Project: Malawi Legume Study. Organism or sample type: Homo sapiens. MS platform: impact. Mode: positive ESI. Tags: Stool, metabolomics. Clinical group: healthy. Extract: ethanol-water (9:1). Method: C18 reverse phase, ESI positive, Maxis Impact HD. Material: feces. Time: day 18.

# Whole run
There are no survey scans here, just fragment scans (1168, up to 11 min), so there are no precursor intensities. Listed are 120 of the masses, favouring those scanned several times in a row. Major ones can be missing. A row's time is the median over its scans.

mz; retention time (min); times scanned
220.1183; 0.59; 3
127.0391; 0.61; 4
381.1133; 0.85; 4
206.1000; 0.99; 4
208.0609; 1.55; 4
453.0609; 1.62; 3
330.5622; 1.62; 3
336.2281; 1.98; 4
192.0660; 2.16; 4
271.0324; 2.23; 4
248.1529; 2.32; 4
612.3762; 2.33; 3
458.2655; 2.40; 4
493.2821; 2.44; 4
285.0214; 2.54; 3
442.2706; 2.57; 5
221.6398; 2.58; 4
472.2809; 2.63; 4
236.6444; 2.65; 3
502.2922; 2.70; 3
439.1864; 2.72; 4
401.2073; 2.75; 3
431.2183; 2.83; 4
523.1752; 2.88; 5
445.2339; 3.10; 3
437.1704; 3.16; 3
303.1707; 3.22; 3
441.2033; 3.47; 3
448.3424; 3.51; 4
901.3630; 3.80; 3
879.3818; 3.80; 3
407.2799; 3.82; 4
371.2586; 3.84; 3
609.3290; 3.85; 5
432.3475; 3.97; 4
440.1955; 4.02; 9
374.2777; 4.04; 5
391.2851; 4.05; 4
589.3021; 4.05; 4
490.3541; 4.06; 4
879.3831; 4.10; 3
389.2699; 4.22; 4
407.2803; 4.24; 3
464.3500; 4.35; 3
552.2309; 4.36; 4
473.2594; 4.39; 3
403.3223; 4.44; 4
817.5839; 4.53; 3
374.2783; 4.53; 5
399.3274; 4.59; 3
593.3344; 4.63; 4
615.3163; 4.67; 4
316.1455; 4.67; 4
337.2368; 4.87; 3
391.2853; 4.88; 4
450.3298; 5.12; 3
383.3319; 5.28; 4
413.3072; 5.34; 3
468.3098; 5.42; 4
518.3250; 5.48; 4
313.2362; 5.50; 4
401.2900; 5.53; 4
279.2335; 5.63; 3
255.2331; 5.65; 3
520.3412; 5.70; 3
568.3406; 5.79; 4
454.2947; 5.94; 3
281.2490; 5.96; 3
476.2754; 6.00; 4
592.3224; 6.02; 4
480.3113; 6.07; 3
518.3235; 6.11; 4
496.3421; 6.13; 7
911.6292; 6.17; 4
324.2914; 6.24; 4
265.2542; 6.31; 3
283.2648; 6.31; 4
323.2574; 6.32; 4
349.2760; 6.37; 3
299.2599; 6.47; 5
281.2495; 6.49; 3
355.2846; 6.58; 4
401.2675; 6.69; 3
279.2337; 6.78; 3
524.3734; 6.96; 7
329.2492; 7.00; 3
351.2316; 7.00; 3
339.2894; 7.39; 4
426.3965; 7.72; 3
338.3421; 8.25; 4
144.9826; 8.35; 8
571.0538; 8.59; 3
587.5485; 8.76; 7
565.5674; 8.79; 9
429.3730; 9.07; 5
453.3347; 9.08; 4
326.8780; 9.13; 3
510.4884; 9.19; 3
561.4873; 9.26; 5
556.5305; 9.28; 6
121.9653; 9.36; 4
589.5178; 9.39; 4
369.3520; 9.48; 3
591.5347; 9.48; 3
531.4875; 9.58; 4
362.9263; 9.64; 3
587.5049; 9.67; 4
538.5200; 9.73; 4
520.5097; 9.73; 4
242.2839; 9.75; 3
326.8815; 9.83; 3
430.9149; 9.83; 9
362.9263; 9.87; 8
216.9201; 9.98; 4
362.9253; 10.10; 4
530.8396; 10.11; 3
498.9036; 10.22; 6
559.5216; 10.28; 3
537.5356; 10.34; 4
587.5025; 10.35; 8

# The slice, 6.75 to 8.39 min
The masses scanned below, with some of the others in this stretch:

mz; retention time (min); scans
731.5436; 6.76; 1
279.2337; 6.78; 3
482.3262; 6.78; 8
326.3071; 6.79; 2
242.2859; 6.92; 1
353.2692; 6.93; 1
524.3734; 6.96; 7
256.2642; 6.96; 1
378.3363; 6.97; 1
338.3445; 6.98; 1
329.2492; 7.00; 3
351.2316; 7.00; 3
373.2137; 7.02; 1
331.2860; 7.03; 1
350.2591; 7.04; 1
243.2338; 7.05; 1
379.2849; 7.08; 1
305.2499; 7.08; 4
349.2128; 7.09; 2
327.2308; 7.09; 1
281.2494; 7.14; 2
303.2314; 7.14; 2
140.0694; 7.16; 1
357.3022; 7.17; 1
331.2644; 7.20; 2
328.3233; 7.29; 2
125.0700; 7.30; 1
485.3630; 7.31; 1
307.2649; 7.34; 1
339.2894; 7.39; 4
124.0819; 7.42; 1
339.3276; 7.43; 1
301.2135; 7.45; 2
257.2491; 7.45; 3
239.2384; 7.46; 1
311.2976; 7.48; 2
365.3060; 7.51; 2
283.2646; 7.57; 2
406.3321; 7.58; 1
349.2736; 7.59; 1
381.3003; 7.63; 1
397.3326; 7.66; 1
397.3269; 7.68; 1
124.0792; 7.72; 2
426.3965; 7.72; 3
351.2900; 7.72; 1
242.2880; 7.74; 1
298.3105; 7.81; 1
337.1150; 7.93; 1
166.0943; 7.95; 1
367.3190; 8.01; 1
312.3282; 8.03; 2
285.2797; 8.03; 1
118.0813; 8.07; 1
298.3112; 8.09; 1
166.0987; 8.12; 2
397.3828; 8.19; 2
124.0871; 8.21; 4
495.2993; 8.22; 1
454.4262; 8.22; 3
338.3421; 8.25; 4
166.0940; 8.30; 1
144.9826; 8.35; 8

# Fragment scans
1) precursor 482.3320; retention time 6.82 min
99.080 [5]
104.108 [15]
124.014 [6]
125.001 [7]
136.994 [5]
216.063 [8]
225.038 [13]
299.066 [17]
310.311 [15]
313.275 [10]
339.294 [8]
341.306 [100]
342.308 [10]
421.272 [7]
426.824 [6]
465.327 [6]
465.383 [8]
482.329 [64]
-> Tentative composition C27H48NO4S+. This spectrum alone may not be enough to confirm it. Confidence 0.63.
Possible structures for C27H47NO4S [M+H]+ (probability): CSCCNC(=O)CCC(C)C1CCC2C3C(O)C(O)C4CC(O)CCC4(C)C3CCC12C: 0.31; CSCCNC(=O)CCC(C)C1CCC2C3C(O)CC4CC(O)CCC4(C)C3CC(O)C12C: 0.09; something else: 0.60
Peak formulas, by exact mass: 99.080 C6H11O+; 104.108 C5H14NO+; 310.311 C20H40NO+; 313.275 C19H37O3+; 341.306 C21H41O3+; 482.329 C27H48NO4S+ precursor

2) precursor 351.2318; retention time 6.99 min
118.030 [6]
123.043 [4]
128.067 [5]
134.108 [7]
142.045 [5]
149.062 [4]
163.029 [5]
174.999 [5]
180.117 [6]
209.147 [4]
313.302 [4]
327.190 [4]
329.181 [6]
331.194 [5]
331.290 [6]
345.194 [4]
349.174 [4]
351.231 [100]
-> The ion is C22H32NaO2+. Another ion of the same compound would help confirm this.

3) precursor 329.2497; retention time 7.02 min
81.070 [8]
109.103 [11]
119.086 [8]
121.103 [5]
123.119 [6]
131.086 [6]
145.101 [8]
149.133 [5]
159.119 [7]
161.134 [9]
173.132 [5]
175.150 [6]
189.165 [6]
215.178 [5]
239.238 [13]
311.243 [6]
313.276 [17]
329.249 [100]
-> The ion is C22H33O2+. Confidence 1.00.
Peak formulas, by exact mass: 81.070 C6H9+; 109.103 C8H13+; 119.086 C9H11+; 131.086 C10H11+; 145.101 C11H13+; 149.133 C11H17+; 161.134 C12H17+; 173.132 C13H17+; 175.150 C13H19+; 189.165 C14H21+; 329.249 C22H33O2+ precursor

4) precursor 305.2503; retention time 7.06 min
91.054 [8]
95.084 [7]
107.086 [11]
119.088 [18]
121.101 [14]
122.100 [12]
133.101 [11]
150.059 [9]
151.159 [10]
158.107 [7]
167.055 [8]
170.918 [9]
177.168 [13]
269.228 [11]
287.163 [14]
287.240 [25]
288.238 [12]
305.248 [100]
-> Tentative composition C20H33O2+.

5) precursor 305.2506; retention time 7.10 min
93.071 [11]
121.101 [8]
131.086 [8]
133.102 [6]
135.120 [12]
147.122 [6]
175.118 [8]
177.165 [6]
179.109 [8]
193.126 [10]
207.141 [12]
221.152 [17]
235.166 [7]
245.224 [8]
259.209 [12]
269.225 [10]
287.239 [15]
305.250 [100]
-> The ion is C20H33O2+.

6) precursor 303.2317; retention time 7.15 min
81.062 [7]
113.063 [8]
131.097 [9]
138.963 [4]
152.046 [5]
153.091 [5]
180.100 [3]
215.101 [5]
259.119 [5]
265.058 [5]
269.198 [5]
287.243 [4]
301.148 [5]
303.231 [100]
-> Tentative composition C20H31O2+. This scan alone may not settle the call.

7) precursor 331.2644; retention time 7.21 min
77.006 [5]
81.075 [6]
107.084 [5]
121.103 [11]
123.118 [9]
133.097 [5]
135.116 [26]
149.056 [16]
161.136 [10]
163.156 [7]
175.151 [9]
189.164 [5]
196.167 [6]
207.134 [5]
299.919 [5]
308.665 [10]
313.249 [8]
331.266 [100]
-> The ion is C22H35O2+.

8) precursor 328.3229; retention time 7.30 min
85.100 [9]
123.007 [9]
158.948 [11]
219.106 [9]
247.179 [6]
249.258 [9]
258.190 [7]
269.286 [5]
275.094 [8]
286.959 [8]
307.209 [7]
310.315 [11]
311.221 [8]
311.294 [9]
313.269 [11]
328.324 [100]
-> The ion is C20H42NO2+.

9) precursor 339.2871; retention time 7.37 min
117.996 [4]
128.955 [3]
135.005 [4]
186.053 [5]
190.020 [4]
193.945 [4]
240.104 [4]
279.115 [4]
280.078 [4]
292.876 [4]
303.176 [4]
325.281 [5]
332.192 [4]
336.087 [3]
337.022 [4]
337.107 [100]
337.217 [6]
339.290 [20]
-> Tentative composition C19H40NaO3+. Another ion of the same compound would help confirm this. Some main peaks are unassigned, so the spectrum may be mixed.

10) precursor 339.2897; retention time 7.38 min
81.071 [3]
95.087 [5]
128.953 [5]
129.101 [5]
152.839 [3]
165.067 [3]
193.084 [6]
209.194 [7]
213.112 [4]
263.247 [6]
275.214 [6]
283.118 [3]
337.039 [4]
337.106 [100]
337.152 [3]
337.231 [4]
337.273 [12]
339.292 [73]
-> Tentative composition C21H39O3+. This scan alone may not settle the call.

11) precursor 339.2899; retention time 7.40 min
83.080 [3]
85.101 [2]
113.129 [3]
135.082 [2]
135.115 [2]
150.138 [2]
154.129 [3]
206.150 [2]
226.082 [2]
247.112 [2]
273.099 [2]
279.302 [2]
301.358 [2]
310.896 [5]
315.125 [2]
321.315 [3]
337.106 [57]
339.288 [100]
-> Tentative composition C21H39O3+. This scan alone may not settle the call.

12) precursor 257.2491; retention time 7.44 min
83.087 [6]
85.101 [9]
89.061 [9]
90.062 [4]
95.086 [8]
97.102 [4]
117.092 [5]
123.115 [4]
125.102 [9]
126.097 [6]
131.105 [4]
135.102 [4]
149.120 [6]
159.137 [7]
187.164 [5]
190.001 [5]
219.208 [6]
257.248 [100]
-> Tentative composition C16H33O2+.

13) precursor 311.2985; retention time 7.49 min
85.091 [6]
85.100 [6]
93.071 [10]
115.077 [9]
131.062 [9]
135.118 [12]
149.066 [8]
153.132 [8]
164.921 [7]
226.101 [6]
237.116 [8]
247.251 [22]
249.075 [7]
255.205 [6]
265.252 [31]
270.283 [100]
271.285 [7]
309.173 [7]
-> By mass alone: 115.077 C6H11O2+, 93.071 C7H9+, 85.100 C6H13+.

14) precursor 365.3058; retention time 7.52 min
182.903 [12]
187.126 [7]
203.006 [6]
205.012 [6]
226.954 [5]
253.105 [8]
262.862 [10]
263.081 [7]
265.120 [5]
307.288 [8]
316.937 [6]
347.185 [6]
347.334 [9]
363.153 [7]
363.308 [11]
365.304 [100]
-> Tentative composition C23H41O3+. This scan alone may not settle the call.

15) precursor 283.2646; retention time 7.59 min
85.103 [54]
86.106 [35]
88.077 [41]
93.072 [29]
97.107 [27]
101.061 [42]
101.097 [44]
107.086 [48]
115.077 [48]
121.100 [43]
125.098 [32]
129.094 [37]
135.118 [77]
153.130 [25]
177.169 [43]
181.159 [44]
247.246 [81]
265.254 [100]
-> The ion is C18H35O2+. Some main peaks are unassigned, so the spectrum may be mixed.

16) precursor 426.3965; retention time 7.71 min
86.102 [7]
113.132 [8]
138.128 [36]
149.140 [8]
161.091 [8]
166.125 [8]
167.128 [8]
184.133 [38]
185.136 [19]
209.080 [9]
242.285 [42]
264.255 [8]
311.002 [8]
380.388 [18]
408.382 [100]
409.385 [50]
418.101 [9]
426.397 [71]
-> The ion is C26H52NO3+. This scan alone may not settle the call.

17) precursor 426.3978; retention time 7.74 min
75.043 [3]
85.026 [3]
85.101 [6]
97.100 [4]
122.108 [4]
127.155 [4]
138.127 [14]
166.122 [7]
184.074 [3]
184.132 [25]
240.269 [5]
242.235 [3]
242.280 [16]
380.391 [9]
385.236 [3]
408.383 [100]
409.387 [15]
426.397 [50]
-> The ion is C26H52NO3+. This scan alone may not settle the call. Confidence 0.96.
Peak formulas, by exact mass: 85.101 C6H13+; 138.127 C9H16N+; 166.122 C10H16NO+; 240.269 C16H34N+; 380.391 C25H50NO+ loss of CH2O2; 408.383 C26H50NO2+ loss of H2O; 426.397 C26H52NO3+ precursor

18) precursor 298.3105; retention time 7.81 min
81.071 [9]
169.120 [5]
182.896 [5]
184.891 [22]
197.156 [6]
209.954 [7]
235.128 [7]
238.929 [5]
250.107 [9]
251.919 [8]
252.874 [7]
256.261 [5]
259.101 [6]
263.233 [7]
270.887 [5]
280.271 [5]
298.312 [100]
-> The ion is C19H40NO+. This scan alone may not settle the call.

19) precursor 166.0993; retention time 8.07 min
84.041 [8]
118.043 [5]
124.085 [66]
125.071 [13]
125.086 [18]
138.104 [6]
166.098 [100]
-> Tentative composition C8H12N3O+. This scan alone may not settle the call.

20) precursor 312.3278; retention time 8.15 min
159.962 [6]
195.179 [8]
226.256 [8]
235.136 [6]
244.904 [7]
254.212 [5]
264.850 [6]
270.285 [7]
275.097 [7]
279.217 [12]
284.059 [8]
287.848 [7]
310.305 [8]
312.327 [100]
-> Tentative composition C20H42NO+. This scan alone may not settle the call.

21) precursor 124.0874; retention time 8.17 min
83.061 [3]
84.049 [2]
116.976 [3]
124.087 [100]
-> Tentative composition C6H10N3+.

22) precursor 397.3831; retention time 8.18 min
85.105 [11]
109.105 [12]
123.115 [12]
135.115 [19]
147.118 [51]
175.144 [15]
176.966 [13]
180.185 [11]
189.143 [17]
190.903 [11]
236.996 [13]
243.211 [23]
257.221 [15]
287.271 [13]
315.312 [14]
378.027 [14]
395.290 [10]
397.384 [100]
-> By mass alone: 147.118 C11H15+.

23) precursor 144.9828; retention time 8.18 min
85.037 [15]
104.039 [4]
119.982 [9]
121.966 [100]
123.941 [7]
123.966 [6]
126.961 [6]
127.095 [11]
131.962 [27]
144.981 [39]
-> Reads as inorganic or metal-containing ion. Confidence 0.80.

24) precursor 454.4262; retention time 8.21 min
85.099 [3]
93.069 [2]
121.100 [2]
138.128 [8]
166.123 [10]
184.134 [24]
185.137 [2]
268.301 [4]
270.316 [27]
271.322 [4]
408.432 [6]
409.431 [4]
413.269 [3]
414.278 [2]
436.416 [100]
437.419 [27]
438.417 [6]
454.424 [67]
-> [M+H]+ of C28H55NO3; a weak lead is 10-(octadecylamino)-10-oxodecanoic acid, CCCCCCCCCCCCCCCCCCNC(=O)CCCCCCCCC(=O)O or something close to it. Confidence 0.65. Likely class: Fatty Acyls.
Peak formulas, by exact mass: 138.128 C9H16N+; 166.123 C10H16NO+; 184.134 C10H18NO2+; 270.316 C18H40N+; 436.416 C28H54NO2+ loss of H2O; 454.424 C28H56NO3+ precursor

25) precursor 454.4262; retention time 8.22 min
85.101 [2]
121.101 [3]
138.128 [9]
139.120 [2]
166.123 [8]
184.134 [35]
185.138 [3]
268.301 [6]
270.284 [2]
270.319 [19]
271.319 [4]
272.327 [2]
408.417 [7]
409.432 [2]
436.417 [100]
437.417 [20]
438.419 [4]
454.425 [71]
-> [M+H]+ of C28H55NO3; a weak lead is 10-(octadecylamino)-10-oxodecanoic acid, CCCCCCCCCCCCCCCCCCNC(=O)CCCCCCCCC(=O)O or something close to it. Confidence 0.67. Likely class: Fatty Acyls.
Peak formulas, by exact mass: 138.128 C9H16N+; 166.123 C10H16NO+; 184.134 C10H18NO2+; 268.301 C18H38N+; 270.319 C18H40N+; 436.417 C28H54NO2+ loss of H2O; 454.425 C28H56NO3+ precursor

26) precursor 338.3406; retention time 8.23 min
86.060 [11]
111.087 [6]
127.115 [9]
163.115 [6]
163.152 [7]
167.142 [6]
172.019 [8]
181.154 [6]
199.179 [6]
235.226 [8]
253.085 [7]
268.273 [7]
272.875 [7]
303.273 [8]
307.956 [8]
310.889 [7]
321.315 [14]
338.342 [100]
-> The ion is C22H44NO+. This scan alone may not settle the call.

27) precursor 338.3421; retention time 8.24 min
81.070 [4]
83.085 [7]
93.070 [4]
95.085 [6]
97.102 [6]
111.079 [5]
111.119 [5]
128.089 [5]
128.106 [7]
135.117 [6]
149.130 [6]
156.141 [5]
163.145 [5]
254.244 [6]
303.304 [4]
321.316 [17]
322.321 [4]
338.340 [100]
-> Likely the lipid FA 22:1 amide (C22H43NO, [M+H]+).

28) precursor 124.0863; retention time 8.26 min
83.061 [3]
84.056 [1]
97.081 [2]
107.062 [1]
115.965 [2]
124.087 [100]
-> The ion is C6H10N3+. This scan alone may not settle the call.

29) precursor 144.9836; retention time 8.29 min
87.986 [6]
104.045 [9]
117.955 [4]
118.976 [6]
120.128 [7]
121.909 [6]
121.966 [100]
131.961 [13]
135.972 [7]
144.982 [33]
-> Tentative composition C5H2N2NaS+. This scan alone may not settle the call. Some main peaks are unassigned, so the spectrum may be mixed.

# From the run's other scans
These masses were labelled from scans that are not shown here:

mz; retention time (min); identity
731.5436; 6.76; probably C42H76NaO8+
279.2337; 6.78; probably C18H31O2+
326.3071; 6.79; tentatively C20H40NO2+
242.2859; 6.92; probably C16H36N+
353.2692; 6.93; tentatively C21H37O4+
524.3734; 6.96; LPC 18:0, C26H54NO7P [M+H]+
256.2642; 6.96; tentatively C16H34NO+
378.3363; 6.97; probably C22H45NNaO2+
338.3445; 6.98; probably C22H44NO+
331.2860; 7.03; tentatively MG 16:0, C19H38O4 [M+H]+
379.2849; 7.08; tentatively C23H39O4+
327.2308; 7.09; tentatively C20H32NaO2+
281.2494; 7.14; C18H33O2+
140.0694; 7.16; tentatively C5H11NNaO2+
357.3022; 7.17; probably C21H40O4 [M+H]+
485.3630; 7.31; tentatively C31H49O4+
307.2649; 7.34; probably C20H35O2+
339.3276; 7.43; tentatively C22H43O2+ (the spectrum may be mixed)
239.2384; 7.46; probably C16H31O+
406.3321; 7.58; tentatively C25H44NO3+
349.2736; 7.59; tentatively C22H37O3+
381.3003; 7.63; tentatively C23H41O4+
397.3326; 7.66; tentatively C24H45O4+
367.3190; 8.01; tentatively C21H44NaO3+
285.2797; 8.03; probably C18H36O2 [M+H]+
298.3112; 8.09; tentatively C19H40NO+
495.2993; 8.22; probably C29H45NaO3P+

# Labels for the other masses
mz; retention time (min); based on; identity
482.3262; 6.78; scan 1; tentatively C27H48NO4S+
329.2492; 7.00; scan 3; C22H33O2+
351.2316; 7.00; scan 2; probably C22H32NaO2+
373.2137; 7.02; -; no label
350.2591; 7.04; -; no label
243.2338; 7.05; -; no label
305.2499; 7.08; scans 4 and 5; tentatively C20H33O2+
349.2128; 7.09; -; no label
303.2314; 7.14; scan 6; tentatively C20H31O2+
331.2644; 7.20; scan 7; probably C22H35O2+
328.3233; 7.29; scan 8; probably C20H42NO2+
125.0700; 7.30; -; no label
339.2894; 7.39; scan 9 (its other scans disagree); tentatively C19H40NaO3+ (the spectrum may be mixed)
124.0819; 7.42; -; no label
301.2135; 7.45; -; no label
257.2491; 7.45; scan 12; tentatively C16H33O2+
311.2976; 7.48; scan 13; no label
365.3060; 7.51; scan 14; tentatively C23H41O3+
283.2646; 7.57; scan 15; probably C18H35O2+ (the spectrum may be mixed)
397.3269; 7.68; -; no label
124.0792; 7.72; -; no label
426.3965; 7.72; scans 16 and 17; probably C26H52NO3+
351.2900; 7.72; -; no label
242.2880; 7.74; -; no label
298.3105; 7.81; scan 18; probably C19H40NO+
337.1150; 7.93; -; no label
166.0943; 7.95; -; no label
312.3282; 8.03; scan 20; tentatively C20H42NO+
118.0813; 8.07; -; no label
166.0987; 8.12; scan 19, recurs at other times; tentatively C8H12N3O+ (perhaps background, or a peak's tail)
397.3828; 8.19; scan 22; no label
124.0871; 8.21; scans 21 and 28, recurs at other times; tentatively C6H10N3+ (perhaps background, or a peak's tail)
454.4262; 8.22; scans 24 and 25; tentatively 10-(octadecylamino)-10-oxodecanoic acid or an isomer, C28H55NO3 [M+H]+, usually a lab contaminant
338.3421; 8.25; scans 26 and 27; likely FA 22:1 amide, C22H43NO [M+H]+, usually a lab contaminant
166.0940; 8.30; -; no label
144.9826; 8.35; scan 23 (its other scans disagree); probably an inorganic or metal-containing ion